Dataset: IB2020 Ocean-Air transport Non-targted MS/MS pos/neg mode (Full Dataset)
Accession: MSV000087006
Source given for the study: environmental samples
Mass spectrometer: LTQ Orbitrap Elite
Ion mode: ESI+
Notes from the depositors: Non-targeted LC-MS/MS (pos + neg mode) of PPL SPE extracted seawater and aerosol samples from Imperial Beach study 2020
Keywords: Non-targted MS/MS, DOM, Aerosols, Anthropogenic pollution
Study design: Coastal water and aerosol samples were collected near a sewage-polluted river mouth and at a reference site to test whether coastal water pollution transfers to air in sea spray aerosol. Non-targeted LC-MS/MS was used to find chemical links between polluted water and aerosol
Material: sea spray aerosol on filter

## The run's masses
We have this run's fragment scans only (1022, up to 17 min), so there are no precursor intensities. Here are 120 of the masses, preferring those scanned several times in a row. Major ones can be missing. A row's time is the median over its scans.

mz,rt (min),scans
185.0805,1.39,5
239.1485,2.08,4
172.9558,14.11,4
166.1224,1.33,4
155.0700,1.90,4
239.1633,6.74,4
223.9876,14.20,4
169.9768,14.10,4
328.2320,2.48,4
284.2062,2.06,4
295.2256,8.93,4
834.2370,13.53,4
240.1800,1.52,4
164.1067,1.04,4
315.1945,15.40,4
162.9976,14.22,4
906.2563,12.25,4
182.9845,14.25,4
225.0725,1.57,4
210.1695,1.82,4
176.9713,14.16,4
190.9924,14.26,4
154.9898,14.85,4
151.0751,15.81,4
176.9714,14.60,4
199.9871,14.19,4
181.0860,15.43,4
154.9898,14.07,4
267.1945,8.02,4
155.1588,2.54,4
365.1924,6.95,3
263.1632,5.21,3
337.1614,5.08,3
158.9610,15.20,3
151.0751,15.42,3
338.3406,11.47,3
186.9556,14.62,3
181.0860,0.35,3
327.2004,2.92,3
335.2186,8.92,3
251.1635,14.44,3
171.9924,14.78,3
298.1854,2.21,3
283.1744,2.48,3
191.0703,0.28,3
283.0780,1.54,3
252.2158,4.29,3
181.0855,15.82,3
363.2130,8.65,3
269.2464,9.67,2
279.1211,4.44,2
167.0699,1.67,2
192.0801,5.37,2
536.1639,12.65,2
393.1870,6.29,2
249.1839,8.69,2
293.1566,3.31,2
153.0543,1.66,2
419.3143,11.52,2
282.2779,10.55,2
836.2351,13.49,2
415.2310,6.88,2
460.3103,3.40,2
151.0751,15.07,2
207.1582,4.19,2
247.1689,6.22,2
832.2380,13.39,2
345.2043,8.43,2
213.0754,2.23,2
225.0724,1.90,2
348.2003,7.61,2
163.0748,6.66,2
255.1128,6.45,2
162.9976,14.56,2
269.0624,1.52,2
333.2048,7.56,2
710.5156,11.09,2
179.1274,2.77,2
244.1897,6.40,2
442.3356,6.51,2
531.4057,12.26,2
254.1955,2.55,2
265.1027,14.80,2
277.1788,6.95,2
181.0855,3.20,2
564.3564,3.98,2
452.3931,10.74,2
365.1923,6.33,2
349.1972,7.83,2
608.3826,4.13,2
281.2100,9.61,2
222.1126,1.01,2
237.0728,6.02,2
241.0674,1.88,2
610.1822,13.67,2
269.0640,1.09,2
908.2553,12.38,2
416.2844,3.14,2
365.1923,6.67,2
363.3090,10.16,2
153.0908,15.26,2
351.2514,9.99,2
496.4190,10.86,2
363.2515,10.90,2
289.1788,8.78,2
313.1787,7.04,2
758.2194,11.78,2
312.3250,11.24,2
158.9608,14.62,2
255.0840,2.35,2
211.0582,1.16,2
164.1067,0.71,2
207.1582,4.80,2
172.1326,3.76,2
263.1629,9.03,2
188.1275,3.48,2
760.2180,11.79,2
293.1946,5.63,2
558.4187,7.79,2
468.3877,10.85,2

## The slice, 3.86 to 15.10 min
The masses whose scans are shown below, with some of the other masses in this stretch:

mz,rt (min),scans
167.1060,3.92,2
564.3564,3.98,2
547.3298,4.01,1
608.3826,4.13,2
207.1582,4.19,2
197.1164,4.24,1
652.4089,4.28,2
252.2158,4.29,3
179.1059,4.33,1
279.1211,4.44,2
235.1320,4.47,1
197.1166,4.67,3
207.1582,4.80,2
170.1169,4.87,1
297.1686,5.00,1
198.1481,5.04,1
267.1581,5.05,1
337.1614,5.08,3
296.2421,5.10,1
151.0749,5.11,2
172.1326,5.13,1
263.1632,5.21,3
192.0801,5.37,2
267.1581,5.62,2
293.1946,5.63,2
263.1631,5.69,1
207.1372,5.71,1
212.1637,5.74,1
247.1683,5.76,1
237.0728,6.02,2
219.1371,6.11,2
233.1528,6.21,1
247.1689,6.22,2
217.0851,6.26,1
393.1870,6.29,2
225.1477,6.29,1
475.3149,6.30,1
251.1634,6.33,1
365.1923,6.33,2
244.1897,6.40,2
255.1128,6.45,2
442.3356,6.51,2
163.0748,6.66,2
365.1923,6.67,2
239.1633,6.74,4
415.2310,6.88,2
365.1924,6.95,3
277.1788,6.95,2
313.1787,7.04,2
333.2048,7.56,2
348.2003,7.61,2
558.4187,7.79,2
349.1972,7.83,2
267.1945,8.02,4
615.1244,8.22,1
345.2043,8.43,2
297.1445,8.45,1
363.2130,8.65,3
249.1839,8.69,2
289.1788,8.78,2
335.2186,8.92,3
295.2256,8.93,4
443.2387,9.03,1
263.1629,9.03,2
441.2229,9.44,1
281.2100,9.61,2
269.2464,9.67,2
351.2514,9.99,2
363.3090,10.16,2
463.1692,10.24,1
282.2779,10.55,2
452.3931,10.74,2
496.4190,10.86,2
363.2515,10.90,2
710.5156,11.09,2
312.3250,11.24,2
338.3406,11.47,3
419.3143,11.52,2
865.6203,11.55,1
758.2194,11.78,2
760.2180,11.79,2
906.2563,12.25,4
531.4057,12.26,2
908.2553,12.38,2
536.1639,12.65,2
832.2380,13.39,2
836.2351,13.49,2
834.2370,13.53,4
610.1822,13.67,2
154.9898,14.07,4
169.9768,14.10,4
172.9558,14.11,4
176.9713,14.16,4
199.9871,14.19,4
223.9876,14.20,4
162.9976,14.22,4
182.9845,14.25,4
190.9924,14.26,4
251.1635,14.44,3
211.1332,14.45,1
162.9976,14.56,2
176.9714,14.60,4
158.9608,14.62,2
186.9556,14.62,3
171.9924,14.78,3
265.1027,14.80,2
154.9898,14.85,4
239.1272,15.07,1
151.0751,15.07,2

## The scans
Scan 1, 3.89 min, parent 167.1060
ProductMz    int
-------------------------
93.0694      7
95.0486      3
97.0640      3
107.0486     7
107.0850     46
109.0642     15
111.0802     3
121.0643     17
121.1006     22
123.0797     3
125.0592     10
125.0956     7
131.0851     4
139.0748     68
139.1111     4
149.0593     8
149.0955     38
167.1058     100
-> The ion is C10H15O2+.
Annotated peaks:
- m/z 93.0694 C7H9+
- m/z 95.0486 C6H7O+
- m/z 97.0640 C6H9O+
- m/z 107.0486 C7H7O+
- m/z 107.0850 C8H11+
- m/z 109.0642 C7H9O+
- m/z 111.0802 C7H11O+
- m/z 121.0643 C8H9O+
- m/z 121.1006 C9H13+
- m/z 123.0797 C8H11O+
- m/z 125.0592 C7H9O2+
- m/z 125.0956 C8H13O+
- m/z 131.0851 C10H11+
- m/z 139.0748 C8H11O2+
- m/z 139.1111 C9H15O+
- m/z 149.0955 C10H13O+
- m/z 167.1058 C10H15O2+ precursor

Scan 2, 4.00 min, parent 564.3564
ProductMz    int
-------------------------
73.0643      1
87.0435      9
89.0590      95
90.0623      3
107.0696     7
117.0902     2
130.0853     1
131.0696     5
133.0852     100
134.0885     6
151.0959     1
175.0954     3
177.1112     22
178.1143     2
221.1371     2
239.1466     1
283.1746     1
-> Formula C24H50O13, ion [M+NH4]+. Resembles dodecaethylene glycol (OCCOCCOCCOCCOCCOCCOCCOCCOCCOCCOCCOCCO) but not peak for peak; possibly an isomer. (Organic oxygen compounds / Organooxygen compounds).
Annotated peaks:
- m/z 73.0643 C4H9O+
- m/z 87.0435 C4H7O2+
- m/z 89.0590 C4H9O2+
- m/z 117.0902 C6H13O2+
- m/z 131.0696 C6H11O3+
- m/z 133.0852 C6H13O3+
- m/z 175.0954 C8H15O4+
- m/z 177.1112 C8H17O4+
- m/z 221.1371 C10H21O5+

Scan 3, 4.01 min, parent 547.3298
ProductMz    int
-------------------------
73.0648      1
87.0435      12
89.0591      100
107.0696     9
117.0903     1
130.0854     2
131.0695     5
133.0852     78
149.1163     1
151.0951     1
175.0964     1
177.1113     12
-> Comes out with scan 2, and the two masses fit one molecule, C24H50O13, as [M+NH4]+ there and [M+H]+ here. Likely dodecaethylene glycol, OCCOCCOCCOCCOCCOCCOCCOCCOCCOCCOCCOCCO (C24H50O13, [M+H]+). Likely class: Organooxygen compounds.
Annotated peaks:
- m/z 87.0435 C4H7O2+
- m/z 89.0591 C4H9O2+
- m/z 107.0696 C4H11O3+
- m/z 131.0695 C6H11O3+
- m/z 133.0852 C6H13O3+
- m/z 177.1113 C8H17O4+
Candidates for C24H50O13 [M+H]+, with the chance of each:
- dodecaethylene glycol, OCCOCCOCCOCCOCCOCCOCCOCCOCCOCCOCCOCCO (0.84)
- something else (0.16)

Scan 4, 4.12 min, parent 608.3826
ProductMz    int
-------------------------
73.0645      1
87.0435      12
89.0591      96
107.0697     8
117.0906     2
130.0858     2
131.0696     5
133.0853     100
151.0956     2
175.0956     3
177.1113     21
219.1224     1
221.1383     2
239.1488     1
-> Level 3: C26H54O14 | [M+NH4]+ | HO-PEG13-OH or isomer | OCCOCCOCCOCCOCCOCCOCCOCCOCCOCCOCCOCCOCCO.
Annotated peaks:
- m/z 73.0645 C4H9O+
- m/z 87.0435 C4H7O2+
- m/z 89.0591 C4H9O2+
- m/z 117.0906 C6H13O2+
- m/z 133.0853 C6H13O3+
- m/z 177.1113 C8H17O4+
- m/z 219.1224 C10H19O5+
- m/z 221.1383 C10H21O5+

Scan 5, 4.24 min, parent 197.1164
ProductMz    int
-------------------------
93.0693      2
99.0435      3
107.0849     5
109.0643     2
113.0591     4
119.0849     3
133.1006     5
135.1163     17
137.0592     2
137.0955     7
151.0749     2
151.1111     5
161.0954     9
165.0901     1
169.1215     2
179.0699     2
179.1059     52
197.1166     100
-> Formula C11H16O3, ion [M+H]+. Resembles Loliolide (C1(O)CC(C)(C)C2=CC(=O)OC2(C)C1) but not peak for peak; possibly an isomer. (Organoheterocyclic compounds > Benzofurans).
Annotated peaks:
- m/z 93.0693 C7H9+
- m/z 99.0435 C5H7O2+
- m/z 107.0849 C8H11+
- m/z 109.0643 C7H9O+
- m/z 113.0591 C6H9O2+
- m/z 119.0849 C9H11+
- m/z 133.1006 C10H13+
- m/z 135.1163 C10H15+
- m/z 137.0592 C8H9O2+
- m/z 137.0955 C9H13O+
- m/z 151.0749 C9H11O2+
- m/z 151.1111 C10H15O+
- m/z 161.0954 C11H13O+
- m/z 169.1215 C10H17O2+
- m/z 179.1059 C11H15O2+
- m/z 197.1166 C11H17O3+ precursor

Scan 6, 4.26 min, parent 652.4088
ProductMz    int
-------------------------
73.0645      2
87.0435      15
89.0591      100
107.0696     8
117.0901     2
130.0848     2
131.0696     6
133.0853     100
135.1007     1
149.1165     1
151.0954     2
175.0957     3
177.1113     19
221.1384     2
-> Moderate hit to HO-PEG14-OH, OCCOCCOCCOCCOCCOCCOCCOCCOCCOCCOCCOCCOCCOCCO; C28H58O15 as [M+NH4]+. The formula is firmer than the structure.
Annotated peaks:
- m/z 73.0645 C4H9O+
- m/z 87.0435 C4H7O2+
- m/z 89.0591 C4H9O2+
- m/z 117.0901 C6H13O2+
- m/z 131.0696 C6H11O3+
- m/z 133.0853 C6H13O3+
- m/z 175.0957 C8H15O4+
- m/z 177.1113 C8H17O4+

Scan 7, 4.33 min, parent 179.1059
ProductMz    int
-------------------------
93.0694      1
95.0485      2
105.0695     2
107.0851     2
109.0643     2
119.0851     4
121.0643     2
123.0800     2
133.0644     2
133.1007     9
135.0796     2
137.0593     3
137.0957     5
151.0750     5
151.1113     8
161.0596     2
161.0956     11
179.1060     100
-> The ion is C11H15O2+.
Annotated peaks:
- m/z 93.0694 C7H9+
- m/z 95.0485 C6H7O+
- m/z 105.0695 C8H9+
- m/z 107.0851 C8H11+
- m/z 109.0643 C7H9O+
- m/z 119.0851 C9H11+
- m/z 121.0643 C8H9O+
- m/z 123.0800 C8H11O+
- m/z 133.0644 C9H9O+
- m/z 133.1007 C10H13+
- m/z 135.0796 C9H11O+
- m/z 137.0593 C8H9O2+
- m/z 137.0957 C9H13O+
- m/z 151.0750 C9H11O2+
- m/z 151.1113 C10H15O+
- m/z 161.0956 C11H13O+
- m/z 179.1060 C11H15O2+ precursor
Candidates for C11H16O3 [M+H-H2O]+, with the chance of each:
- Loliolide, CC1(C)CC(O)CC2(C)OC(=O)C=C12 (0.12)
- something else (0.88)

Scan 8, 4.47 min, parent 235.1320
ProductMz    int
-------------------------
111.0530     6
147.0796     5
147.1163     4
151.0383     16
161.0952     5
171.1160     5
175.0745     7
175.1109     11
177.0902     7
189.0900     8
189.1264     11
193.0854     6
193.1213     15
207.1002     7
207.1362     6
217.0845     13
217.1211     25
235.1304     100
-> The ion is C14H19O3+.
Annotated peaks:
- m/z 147.0796 C10H11O+
- m/z 147.1163 C11H15+
- m/z 151.0383 C8H7O3+
- m/z 161.0952 C11H13O+
- m/z 171.1160 C13H15+
- m/z 175.0745 C11H11O2+
- m/z 175.1109 C12H15O+
- m/z 177.0902 C11H13O2+
- m/z 189.0900 C12H13O2+
- m/z 189.1264 C13H17O+
- m/z 193.0854 C11H13O3+
- m/z 193.1213 C12H17O2+
- m/z 207.1002 C12H15O3+
- m/z 207.1362 C13H19O2+
- m/z 217.1211 C14H17O2+
- m/z 235.1304 C14H19O3+ precursor

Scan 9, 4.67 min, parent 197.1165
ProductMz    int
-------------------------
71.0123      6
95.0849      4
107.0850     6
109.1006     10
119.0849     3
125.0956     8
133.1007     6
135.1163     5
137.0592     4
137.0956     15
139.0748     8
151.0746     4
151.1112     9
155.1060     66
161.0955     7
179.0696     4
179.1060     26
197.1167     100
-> The ion is C11H17O3+.
Annotated peaks:
- m/z 71.0123 C3H3O2+
- m/z 95.0849 C7H11+
- m/z 107.0850 C8H11+
- m/z 109.1006 C8H13+
- m/z 119.0849 C9H11+
- m/z 125.0956 C8H13O+
- m/z 133.1007 C10H13+
- m/z 135.1163 C10H15+
- m/z 137.0592 C8H9O2+
- m/z 137.0956 C9H13O+
- m/z 139.0748 C8H11O2+
- m/z 151.0746 C9H11O2+
- m/z 151.1112 C10H15O+
- m/z 155.1060 C9H15O2+
- m/z 161.0955 C11H13O+
- m/z 179.1060 C11H15O2+
- m/z 197.1167 C11H17O3+ precursor

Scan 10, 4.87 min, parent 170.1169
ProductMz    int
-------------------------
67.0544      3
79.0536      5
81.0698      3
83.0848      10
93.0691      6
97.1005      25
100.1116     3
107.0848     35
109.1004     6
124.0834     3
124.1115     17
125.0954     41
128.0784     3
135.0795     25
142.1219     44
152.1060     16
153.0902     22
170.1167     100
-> The ion is C9H16NO2+.
Annotated peaks:
- m/z 67.0544 C5H7+
- m/z 79.0536 C6H7+
- m/z 81.0698 C6H9+
- m/z 83.0848 C6H11+
- m/z 93.0691 C7H9+
- m/z 97.1005 C7H13+
- m/z 100.1116 C6H14N+
- m/z 107.0848 C8H11+
- m/z 109.1004 C8H13+
- m/z 124.1115 C8H14N+
- m/z 125.0954 C8H13O+
- m/z 135.0795 C9H11O+
- m/z 142.1219 C8H16NO+
- m/z 152.1060 C9H14NO+
- m/z 153.0902 C9H13O2+
- m/z 170.1167 C9H16NO2+ precursor

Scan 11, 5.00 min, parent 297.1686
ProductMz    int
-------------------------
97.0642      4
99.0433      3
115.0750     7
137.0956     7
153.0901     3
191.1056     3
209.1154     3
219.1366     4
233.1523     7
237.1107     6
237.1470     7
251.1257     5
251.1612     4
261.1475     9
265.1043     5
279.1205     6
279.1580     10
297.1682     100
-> The ion is C16H25O5+.
Annotated peaks:
- m/z 97.0642 C6H9O+
- m/z 99.0433 C5H7O2+
- m/z 115.0750 C6H11O2+
- m/z 137.0956 C9H13O+
- m/z 153.0901 C9H13O2+
- m/z 191.1056 C12H15O2+
- m/z 209.1154 C12H17O3+
- m/z 219.1366 C14H19O2+
- m/z 233.1523 C15H21O2+
- m/z 237.1107 C13H17O4+
- m/z 237.1470 C14H21O3+
- m/z 261.1475 C16H21O3+
- m/z 279.1580 C16H23O4+
- m/z 297.1682 C16H25O5+ precursor

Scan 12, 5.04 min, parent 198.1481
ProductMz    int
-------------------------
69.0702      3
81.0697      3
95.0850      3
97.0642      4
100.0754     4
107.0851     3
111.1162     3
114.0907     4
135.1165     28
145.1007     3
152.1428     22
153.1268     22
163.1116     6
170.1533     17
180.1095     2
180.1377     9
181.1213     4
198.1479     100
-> The ion is C11H20NO2+.
Annotated peaks:
- m/z 69.0702 C5H9+
- m/z 81.0697 C6H9+
- m/z 95.0850 C7H11+
- m/z 97.0642 C6H9O+
- m/z 100.0754 C5H10NO+
- m/z 107.0851 C8H11+
- m/z 111.1162 C8H15+
- m/z 114.0907 C6H12NO+
- m/z 135.1165 C10H15+
- m/z 145.1007 C11H13+
- m/z 152.1428 C10H18N+
- m/z 153.1268 C10H17O+
- m/z 163.1116 C11H15O+
- m/z 170.1533 C10H20NO+
- m/z 180.1377 C11H18NO+
- m/z 181.1213 C11H17O2+
- m/z 198.1479 C11H20NO2+ precursor

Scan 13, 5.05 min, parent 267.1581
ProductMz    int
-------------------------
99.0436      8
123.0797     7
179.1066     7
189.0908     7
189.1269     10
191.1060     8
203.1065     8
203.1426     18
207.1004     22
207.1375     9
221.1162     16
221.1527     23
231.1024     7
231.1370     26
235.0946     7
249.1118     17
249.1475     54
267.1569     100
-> The ion is C15H23O4+.
Annotated peaks:
- m/z 99.0436 C5H7O2+
- m/z 123.0797 C8H11O+
- m/z 179.1066 C11H15O2+
- m/z 189.0908 C12H13O2+
- m/z 189.1269 C13H17O+
- m/z 191.1060 C12H15O2+
- m/z 203.1065 C13H15O2+
- m/z 203.1426 C14H19O+
- m/z 207.1004 C12H15O3+
- m/z 207.1375 C13H19O2+
- m/z 221.1162 C13H17O3+
- m/z 221.1527 C14H21O2+
- m/z 231.1370 C15H19O2+
- m/z 249.1475 C15H21O3+
- m/z 267.1569 C15H23O4+ precursor

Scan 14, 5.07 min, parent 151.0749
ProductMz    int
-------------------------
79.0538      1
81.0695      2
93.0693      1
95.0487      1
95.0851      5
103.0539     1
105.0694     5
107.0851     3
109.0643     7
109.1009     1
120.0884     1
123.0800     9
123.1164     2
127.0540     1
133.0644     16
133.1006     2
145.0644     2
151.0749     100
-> The ion is C9H11O2+.
Annotated peaks:
- m/z 79.0538 C6H7+
- m/z 81.0695 C6H9+
- m/z 93.0693 C7H9+
- m/z 95.0487 C6H7O+
- m/z 95.0851 C7H11+
- m/z 103.0539 C8H7+
- m/z 105.0694 C8H9+
- m/z 107.0851 C8H11+
- m/z 109.0643 C7H9O+
- m/z 123.0800 C8H11O+
- m/z 133.0644 C9H9O+
- m/z 151.0749 C9H11O2+ precursor

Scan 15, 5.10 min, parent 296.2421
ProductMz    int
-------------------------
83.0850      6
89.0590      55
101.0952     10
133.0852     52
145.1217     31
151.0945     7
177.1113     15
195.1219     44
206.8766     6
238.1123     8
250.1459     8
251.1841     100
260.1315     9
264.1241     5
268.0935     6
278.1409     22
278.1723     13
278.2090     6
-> Ion C14H34NO5+, likely [M+NH4]+ of C14H30O5; structure open.
Annotated peaks:
- m/z 83.0850 C6H11+
- m/z 89.0590 C4H9O2+
- m/z 101.0952 C6H13O+
- m/z 133.0852 C6H13O3+
- m/z 145.1217 C8H17O2+
- m/z 195.1219 C8H19O5+
- m/z 251.1841 C12H27O5+
Candidates for C14H30O5 [M+NH4]+, with the chance of each:
- 1-[2-[2-[2-(2-ethoxyethoxy)ethoxy]ethoxy]ethoxy]butane, CCCCOCCOCCOCCOCCOCC (0.36)
- something else (0.64)

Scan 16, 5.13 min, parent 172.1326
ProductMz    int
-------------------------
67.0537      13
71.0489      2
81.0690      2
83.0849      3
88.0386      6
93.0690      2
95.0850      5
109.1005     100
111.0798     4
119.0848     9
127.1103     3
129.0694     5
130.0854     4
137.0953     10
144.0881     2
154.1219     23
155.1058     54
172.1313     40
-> The ion is C9H18NO2+. Likely class: Lactones.
Annotated peaks:
- m/z 67.0537 C5H7+
- m/z 88.0386 C3H6NO2+
- m/z 95.0850 C7H11+
- m/z 109.1005 C8H13+
- m/z 119.0848 C9H11+
- m/z 137.0953 C9H13O+
- m/z 154.1219 C9H16NO+
- m/z 155.1058 C9H15O2+
- m/z 172.1313 C9H18NO2+ precursor

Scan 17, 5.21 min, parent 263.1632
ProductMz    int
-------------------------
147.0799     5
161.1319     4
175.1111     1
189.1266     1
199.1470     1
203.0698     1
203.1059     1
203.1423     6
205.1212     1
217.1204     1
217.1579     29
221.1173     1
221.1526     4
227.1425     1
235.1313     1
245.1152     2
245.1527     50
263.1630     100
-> The ion is C16H23O3+.
Annotated peaks:
- m/z 147.0799 C10H11O+
- m/z 161.1319 C12H17+
- m/z 203.1423 C14H19O+
- m/z 217.1579 C15H21O+
- m/z 221.1526 C14H21O2+
- m/z 245.1527 C16H21O2+
- m/z 263.1630 C16H23O3+ precursor

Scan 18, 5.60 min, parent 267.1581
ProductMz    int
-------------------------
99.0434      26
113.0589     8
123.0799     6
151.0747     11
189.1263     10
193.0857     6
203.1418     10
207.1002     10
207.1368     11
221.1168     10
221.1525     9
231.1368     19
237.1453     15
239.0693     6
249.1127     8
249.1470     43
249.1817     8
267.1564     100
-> The ion is C15H23O4+.
Annotated peaks:
- m/z 99.0434 C5H7O2+
- m/z 113.0589 C6H9O2+
- m/z 123.0799 C8H11O+
- m/z 151.0747 C9H11O2+
- m/z 189.1263 C13H17O+
- m/z 193.0857 C11H13O3+
- m/z 203.1418 C14H19O+
- m/z 207.1002 C12H15O3+
- m/z 207.1368 C13H19O2+
- m/z 221.1168 C13H17O3+
- m/z 221.1525 C14H21O2+
- m/z 231.1368 C15H19O2+
- m/z 249.1470 C15H21O3+
- m/z 267.1564 C15H23O4+ precursor

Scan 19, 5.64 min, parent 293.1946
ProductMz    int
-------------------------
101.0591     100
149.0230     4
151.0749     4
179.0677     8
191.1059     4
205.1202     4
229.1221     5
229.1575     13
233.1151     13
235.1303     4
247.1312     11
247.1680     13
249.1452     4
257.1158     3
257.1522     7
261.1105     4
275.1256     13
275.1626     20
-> The ion is C14H29O6+.
Annotated peaks:
- m/z 101.0591 C5H9O2+
- m/z 151.0749 C9H11O2+

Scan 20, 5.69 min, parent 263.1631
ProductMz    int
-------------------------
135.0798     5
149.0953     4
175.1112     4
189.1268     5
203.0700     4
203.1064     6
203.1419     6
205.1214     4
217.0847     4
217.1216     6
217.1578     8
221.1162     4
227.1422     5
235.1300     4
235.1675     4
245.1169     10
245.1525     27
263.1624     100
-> Ion C16H23O3+, likely [M+H]+ of C16H22O3; structure open.
Annotated peaks:
- m/z 135.0798 C9H11O+
- m/z 149.0953 C10H13O+
- m/z 175.1112 C12H15O+
- m/z 189.1268 C13H17O+
- m/z 203.1064 C13H15O2+
- m/z 203.1419 C14H19O+
- m/z 205.1214 C13H17O2+
- m/z 217.1216 C14H17O2+
- m/z 217.1578 C15H21O+
- m/z 221.1162 C13H17O3+
- m/z 227.1422 C16H19O+
- m/z 235.1675 C15H23O2+
- m/z 245.1525 C16H21O2+
- m/z 263.1624 C16H23O3+ precursor

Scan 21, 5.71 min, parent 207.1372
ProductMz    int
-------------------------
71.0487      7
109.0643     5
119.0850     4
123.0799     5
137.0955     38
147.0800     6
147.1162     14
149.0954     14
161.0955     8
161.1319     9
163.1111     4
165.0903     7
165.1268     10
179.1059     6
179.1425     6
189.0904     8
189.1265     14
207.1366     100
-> The ion is C13H19O2+.
Annotated peaks:
- m/z 71.0487 C4H7O+
- m/z 109.0643 C7H9O+
- m/z 119.0850 C9H11+
- m/z 123.0799 C8H11O+
- m/z 137.0955 C9H13O+
- m/z 147.0800 C10H11O+
- m/z 147.1162 C11H15+
- m/z 149.0954 C10H13O+
- m/z 161.0955 C11H13O+
- m/z 161.1319 C12H17+
- m/z 163.1111 C11H15O+
- m/z 165.0903 C10H13O2+
- m/z 165.1268 C11H17O+
- m/z 179.1059 C11H15O2+
- m/z 179.1425 C12H19O+
- m/z 189.1265 C13H17O+
- m/z 207.1366 C13H19O2+ precursor

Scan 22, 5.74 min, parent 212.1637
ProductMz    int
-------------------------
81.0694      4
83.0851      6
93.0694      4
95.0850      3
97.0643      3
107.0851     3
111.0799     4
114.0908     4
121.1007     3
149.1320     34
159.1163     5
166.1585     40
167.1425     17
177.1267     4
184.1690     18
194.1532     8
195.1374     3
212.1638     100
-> The ion is C12H22NO2+.
Annotated peaks:
- m/z 81.0694 C6H9+
- m/z 83.0851 C6H11+
- m/z 93.0694 C7H9+
- m/z 95.0850 C7H11+
- m/z 97.0643 C6H9O+
- m/z 107.0851 C8H11+
- m/z 111.0799 C7H11O+
- m/z 114.0908 C6H12NO+
- m/z 121.1007 C9H13+
- m/z 149.1320 C11H17+
- m/z 159.1163 C12H15+
- m/z 166.1585 C11H20N+
- m/z 167.1425 C11H19O+
- m/z 177.1267 C12H17O+
- m/z 184.1690 C11H22NO+
- m/z 194.1532 C12H20NO+
- m/z 195.1374 C12H19O2+
- m/z 212.1638 C12H22NO2+ precursor

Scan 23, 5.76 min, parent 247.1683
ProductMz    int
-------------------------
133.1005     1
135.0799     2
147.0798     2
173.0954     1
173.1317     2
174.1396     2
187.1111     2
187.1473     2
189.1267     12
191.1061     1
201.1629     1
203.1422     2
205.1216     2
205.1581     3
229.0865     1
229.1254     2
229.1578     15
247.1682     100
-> The ion is C16H23O2+.
Annotated peaks:
- m/z 133.1005 C10H13+
- m/z 135.0799 C9H11O+
- m/z 147.0798 C10H11O+
- m/z 173.0954 C12H13O+
- m/z 173.1317 C13H17+
- m/z 174.1396 C13H18+•
- m/z 187.1111 C13H15O+
- m/z 187.1473 C14H19+
- m/z 189.1267 C13H17O+
- m/z 191.1061 C12H15O2+
- m/z 201.1629 C15H21+
- m/z 203.1422 C14H19O+
- m/z 205.1216 C13H17O2+
- m/z 205.1581 C14H21O+
- m/z 229.1578 C16H21O+
- m/z 247.1682 C16H23O2+ precursor

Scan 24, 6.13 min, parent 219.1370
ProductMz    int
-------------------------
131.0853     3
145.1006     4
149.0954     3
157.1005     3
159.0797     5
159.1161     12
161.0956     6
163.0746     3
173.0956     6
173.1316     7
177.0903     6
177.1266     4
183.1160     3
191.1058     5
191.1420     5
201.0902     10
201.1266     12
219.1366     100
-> The ion is C14H19O2+.
Annotated peaks:
- m/z 131.0853 C10H11+
- m/z 145.1006 C11H13+
- m/z 149.0954 C10H13O+
- m/z 157.1005 C12H13+
- m/z 159.0797 C11H11O+
- m/z 159.1161 C12H15+
- m/z 161.0956 C11H13O+
- m/z 163.0746 C10H11O2+
- m/z 173.0956 C12H13O+
- m/z 173.1316 C13H17+
- m/z 177.0903 C11H13O2+
- m/z 177.1266 C12H17O+
- m/z 183.1160 C14H15+
- m/z 191.1058 C12H15O2+
- m/z 191.1420 C13H19O+
- m/z 201.1266 C14H17O+
- m/z 219.1366 C14H19O2+ precursor

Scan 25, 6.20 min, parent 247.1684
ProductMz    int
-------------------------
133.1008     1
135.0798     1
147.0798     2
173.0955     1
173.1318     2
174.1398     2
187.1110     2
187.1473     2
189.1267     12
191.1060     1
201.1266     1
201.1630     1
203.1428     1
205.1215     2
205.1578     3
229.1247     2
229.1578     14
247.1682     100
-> The ion is C16H23O2+.
Annotated peaks:
- m/z 133.1008 C10H13+
- m/z 135.0798 C9H11O+
- m/z 147.0798 C10H11O+
- m/z 173.0955 C12H13O+
- m/z 173.1318 C13H17+
- m/z 174.1398 C13H18+•
- m/z 187.1110 C13H15O+
- m/z 187.1473 C14H19+
- m/z 189.1267 C13H17O+
- m/z 191.1060 C12H15O2+
- m/z 201.1266 C14H17O+
- m/z 201.1630 C15H21+
- m/z 203.1428 C14H19O+
- m/z 205.1215 C13H17O2+
- m/z 205.1578 C14H21O+
- m/z 229.1578 C16H21O+
- m/z 247.1682 C16H23O2+ precursor

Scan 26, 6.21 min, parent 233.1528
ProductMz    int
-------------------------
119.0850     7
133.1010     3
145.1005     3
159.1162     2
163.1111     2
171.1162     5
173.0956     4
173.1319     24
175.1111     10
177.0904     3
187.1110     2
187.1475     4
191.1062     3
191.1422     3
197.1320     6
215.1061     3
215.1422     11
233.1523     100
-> The ion is C15H21O2+.
Annotated peaks:
- m/z 119.0850 C9H11+
- m/z 133.1010 C10H13+
- m/z 145.1005 C11H13+
- m/z 159.1162 C12H15+
- m/z 163.1111 C11H15O+
- m/z 171.1162 C13H15+
- m/z 173.0956 C12H13O+
- m/z 173.1319 C13H17+
- m/z 175.1111 C12H15O+
- m/z 177.0904 C11H13O2+
- m/z 187.1110 C13H15O+
- m/z 187.1475 C14H19+
- m/z 191.1062 C12H15O2+
- m/z 191.1422 C13H19O+
- m/z 197.1320 C15H17+
- m/z 215.1422 C15H19O+
- m/z 233.1523 C15H21O2+ precursor

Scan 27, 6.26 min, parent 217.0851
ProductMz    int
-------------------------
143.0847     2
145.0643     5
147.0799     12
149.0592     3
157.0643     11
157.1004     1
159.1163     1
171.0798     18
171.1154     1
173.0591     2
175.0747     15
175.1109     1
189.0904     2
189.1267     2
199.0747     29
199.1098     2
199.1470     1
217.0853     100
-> The ion is C13H13O3+.
Annotated peaks:
- m/z 143.0847 C11H11+
- m/z 145.0643 C10H9O+
- m/z 147.0799 C10H11O+
- m/z 149.0592 C9H9O2+
- m/z 157.0643 C11H9O+
- m/z 171.0798 C12H11O+
- m/z 173.0591 C11H9O2+
- m/z 175.0747 C11H11O2+
- m/z 189.0904 C12H13O2+
- m/z 199.0747 C13H11O2+
- m/z 217.0853 C13H13O3+ precursor

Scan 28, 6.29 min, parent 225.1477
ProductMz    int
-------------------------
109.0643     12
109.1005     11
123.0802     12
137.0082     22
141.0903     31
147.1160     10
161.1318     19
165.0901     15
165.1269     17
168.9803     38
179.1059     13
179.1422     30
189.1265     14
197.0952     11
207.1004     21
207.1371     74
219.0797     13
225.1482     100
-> Ion C13H21O3+, likely [M+H]+ of C13H20O3; structure open.
Annotated peaks:
- m/z 109.0643 C7H9O+
- m/z 109.1005 C8H13+
- m/z 123.0802 C8H11O+
- m/z 141.0903 C8H13O2+
- m/z 147.1160 C11H15+
- m/z 161.1318 C12H17+
- m/z 165.0901 C10H13O2+
- m/z 165.1269 C11H17O+
- m/z 179.1059 C11H15O2+
- m/z 179.1422 C12H19O+
- m/z 189.1265 C13H17O+
- m/z 207.1371 C13H19O2+
- m/z 225.1482 C13H21O3+ precursor

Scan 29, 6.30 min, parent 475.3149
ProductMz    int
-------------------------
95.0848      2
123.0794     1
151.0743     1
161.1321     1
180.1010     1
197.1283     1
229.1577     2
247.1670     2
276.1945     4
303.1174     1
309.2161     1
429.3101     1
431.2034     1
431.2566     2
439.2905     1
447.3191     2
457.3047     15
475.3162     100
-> The ion is C27H43N2O5+.
Annotated peaks:
- m/z 95.0848 C7H11+
- m/z 123.0794 C8H11O+
- m/z 151.0743 C9H11O2+
- m/z 161.1321 C12H17+
- m/z 180.1010 C10H14NO2+
- m/z 197.1283 C10H17N2O2+
- m/z 229.1577 C16H21O+
- m/z 276.1945 C17H26NO2+
- m/z 309.2161 C17H29N2O3+
- m/z 429.3101 C26H41N2O3+
- m/z 447.3191 C26H43N2O4+
- m/z 457.3047 C27H41N2O4+
- m/z 475.3162 C27H43N2O5+ precursor

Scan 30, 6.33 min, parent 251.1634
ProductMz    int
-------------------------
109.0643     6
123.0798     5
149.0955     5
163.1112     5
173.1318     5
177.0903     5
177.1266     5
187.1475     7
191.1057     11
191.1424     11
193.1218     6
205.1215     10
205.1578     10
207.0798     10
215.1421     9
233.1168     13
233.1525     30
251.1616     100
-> Ion C15H23O3+, likely [M+H]+ of C15H22O3; structure open.
Annotated peaks:
- m/z 109.0643 C7H9O+
- m/z 123.0798 C8H11O+
- m/z 149.0955 C10H13O+
- m/z 163.1112 C11H15O+
- m/z 173.1318 C13H17+
- m/z 177.0903 C11H13O2+
- m/z 177.1266 C12H17O+
- m/z 187.1475 C14H19+
- m/z 191.1057 C12H15O2+
- m/z 191.1424 C13H19O+
- m/z 193.1218 C12H17O2+
- m/z 205.1215 C13H17O2+
- m/z 205.1578 C14H21O+
- m/z 215.1421 C15H19O+
- m/z 233.1525 C15H21O2+
- m/z 251.1616 C15H23O3+ precursor

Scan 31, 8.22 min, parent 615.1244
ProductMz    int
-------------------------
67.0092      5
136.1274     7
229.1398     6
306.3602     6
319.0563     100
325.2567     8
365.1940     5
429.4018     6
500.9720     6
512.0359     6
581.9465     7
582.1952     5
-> Ion formula probably C34H24NaO10+.
Annotated peaks:
- m/z 319.0563 C17H12NaO5+

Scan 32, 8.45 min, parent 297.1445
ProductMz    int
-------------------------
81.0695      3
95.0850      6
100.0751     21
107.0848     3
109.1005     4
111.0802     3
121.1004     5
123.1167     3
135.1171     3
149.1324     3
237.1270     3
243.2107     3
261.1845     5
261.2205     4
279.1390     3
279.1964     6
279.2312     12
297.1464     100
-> Low-mass fragments fit 123.1167 C9H15+, 121.1004 C9H13+, 111.0802 C7H11O+, 109.1005 C8H13+, 107.0848 C8H11+, 100.0751 C5H10NO+, 95.0850 C7H11+, 81.0695 C6H9+.

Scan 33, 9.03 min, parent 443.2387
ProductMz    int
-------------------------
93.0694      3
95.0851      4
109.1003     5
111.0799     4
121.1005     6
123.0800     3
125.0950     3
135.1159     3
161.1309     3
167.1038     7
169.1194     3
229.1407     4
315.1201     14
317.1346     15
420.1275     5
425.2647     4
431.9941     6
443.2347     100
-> Low-mass fragments fit 135.1159 C10H15+, 123.0800 C8H11O+, 121.1005 C9H13+, 111.0799 C7H11O+, 109.1003 C8H13+, 95.0851 C7H11+, 93.0694 C7H9+.

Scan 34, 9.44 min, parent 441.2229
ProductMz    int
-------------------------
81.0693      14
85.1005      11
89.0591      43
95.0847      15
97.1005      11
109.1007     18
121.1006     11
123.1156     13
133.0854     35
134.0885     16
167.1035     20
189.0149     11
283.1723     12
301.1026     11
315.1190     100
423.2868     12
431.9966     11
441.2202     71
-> Ion formula probably C24H34NaO6+.
Annotated peaks:
- m/z 81.0693 C6H9+
- m/z 85.1005 C6H13+
- m/z 95.0847 C7H11+
- m/z 97.1005 C7H13+
- m/z 109.1007 C8H13+
- m/z 121.1006 C9H13+
- m/z 123.1156 C9H15+
- m/z 167.1035 C8H16NaO2+
- m/z 189.0149 C8H6NaO4+
- m/z 301.1026 C15H18NaO5+
- m/z 315.1190 C16H20NaO5+
- m/z 441.2202 C24H34NaO6+ precursor

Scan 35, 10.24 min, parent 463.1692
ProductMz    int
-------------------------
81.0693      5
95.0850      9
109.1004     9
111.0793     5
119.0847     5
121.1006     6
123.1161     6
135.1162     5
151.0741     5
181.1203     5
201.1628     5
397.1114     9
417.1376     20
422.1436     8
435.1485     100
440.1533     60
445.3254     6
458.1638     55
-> Low-mass fragments fit 123.1161 C9H15+, 121.1006 C9H13+, 109.1004 C8H13+, 95.0850 C7H11+.

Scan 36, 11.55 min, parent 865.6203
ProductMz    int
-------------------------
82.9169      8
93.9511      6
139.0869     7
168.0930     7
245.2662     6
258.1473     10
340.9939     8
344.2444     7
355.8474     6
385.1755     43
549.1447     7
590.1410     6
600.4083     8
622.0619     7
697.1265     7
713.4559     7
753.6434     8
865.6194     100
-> The ion is C44H90NaO14+. This ion alone may not settle the call.

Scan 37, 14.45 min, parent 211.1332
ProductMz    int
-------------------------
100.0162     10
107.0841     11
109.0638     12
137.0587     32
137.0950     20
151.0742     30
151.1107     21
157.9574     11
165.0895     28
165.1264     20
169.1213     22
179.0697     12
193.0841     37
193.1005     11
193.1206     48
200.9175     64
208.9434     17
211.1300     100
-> Low-mass fragments fit 169.1213 C10H17O2+, 165.1264 C11H17O+, 151.1107 C10H15O+, 137.0950 C9H13O+.

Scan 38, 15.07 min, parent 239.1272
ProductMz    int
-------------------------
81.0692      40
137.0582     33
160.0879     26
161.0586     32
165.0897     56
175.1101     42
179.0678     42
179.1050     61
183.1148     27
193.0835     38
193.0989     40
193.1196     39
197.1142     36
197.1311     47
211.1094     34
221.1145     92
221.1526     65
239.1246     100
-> Ion formula probably C13H19O4+.

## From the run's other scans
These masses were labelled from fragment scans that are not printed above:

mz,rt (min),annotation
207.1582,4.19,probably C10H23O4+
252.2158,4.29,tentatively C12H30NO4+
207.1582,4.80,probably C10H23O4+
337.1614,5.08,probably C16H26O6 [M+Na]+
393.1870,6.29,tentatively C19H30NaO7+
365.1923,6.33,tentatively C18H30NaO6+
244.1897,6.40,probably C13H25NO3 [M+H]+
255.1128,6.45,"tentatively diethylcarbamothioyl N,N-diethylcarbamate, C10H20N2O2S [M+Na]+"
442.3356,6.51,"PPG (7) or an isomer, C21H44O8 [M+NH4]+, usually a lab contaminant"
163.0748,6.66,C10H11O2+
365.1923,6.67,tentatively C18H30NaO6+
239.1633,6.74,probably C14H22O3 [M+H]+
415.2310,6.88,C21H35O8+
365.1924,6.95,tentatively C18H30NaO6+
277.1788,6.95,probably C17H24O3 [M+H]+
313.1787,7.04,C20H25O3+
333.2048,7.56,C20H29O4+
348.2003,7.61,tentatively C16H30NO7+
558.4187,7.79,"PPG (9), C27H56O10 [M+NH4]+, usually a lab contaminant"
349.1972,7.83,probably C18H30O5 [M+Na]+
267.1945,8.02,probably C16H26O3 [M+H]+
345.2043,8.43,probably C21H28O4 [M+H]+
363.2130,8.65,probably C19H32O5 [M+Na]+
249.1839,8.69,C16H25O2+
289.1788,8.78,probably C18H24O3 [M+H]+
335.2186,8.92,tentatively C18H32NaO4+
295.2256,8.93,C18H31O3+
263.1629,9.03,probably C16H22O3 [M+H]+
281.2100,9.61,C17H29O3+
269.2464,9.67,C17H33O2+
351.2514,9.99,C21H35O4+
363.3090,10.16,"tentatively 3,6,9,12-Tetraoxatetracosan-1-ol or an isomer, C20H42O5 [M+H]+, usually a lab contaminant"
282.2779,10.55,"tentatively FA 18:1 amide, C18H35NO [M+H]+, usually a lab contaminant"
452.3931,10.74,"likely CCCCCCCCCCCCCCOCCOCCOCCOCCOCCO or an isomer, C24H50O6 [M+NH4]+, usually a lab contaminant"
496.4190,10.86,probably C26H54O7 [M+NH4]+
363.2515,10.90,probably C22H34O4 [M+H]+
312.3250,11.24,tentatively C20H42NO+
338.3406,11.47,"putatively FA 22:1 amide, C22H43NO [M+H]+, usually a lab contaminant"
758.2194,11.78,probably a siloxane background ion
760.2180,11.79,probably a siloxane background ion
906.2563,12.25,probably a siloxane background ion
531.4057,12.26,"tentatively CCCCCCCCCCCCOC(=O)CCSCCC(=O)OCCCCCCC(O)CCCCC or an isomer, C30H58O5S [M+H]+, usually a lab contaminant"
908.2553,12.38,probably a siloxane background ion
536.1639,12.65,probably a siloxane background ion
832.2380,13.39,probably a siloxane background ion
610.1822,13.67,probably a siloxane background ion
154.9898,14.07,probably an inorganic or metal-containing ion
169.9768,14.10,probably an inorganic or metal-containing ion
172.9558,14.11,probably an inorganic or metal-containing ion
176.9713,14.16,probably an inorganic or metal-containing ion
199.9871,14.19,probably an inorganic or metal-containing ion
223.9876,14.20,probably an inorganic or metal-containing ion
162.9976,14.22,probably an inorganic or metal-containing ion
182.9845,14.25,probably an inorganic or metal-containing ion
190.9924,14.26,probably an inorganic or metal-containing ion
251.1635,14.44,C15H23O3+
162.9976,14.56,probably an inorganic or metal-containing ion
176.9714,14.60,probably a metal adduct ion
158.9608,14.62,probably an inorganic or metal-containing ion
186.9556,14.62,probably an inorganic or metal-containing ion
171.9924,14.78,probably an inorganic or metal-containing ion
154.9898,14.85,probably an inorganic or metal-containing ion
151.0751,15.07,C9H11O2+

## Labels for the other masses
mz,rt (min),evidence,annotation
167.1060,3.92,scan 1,C10H15O2+
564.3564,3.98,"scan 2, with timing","probably [M+NH4]+ of the molecule that gives 547.3298 (likely dodecaethylene glycol), usually a lab contaminant"
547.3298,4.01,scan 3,"likely dodecaethylene glycol, C24H50O13 [M+H]+, usually a lab contaminant"
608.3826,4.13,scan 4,"tentatively HO-PEG13-OH or an isomer, C26H54O14 [M+NH4]+, usually a lab contaminant"
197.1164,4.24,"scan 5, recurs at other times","tentatively Loliolide or an isomer, C11H16O3 [M+H]+ (perhaps background, or a peak's tail)"
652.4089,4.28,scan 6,"tentatively HO-PEG14-OH or an isomer, C28H58O15 [M+NH4]+, usually a lab contaminant"
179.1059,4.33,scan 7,C11H15O2+
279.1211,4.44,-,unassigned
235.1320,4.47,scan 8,C14H19O3+
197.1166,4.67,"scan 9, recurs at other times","C11H17O3+ (perhaps background, or a peak's tail)"
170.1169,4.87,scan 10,C9H16NO2+
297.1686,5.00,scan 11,C16H25O5+
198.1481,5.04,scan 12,C11H20NO2+
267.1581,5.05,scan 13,C15H23O4+
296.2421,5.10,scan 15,probably C14H30O5 [M+NH4]+
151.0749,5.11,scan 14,C9H11O2+
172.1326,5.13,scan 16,C9H18NO2+
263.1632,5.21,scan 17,C16H23O3+
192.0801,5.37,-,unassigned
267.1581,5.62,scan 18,C15H23O4+
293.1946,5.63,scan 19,C14H29O6+
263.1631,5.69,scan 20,probably C16H22O3 [M+H]+
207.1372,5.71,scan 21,C13H19O2+
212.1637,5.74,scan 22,C12H22NO2+
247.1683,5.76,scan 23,C16H23O2+
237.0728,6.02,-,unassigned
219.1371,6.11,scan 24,C14H19O2+
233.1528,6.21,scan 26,C15H21O2+
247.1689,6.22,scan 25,C16H23O2+
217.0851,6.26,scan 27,C13H13O3+
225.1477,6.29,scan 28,probably C13H20O3 [M+H]+
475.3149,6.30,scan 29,C27H43N2O5+
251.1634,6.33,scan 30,probably C15H22O3 [M+H]+
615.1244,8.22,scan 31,tentatively C34H24NaO10+
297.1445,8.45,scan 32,unassigned
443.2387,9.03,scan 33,unassigned
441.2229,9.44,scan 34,tentatively C24H34NaO6+
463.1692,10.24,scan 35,unassigned
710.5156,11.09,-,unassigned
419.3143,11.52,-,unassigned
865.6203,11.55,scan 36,probably C44H90NaO14+
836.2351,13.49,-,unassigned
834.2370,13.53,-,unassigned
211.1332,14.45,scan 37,unassigned
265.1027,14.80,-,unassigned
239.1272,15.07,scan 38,tentatively C13H19O4+

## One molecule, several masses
- At 4.01 min, 2 masses probably come from one molecule, likely dodecaethylene glycol (C24H50O13), usually a lab contaminant: 547.3298 [M+H]+ and 564.3564 [M+NH4]+.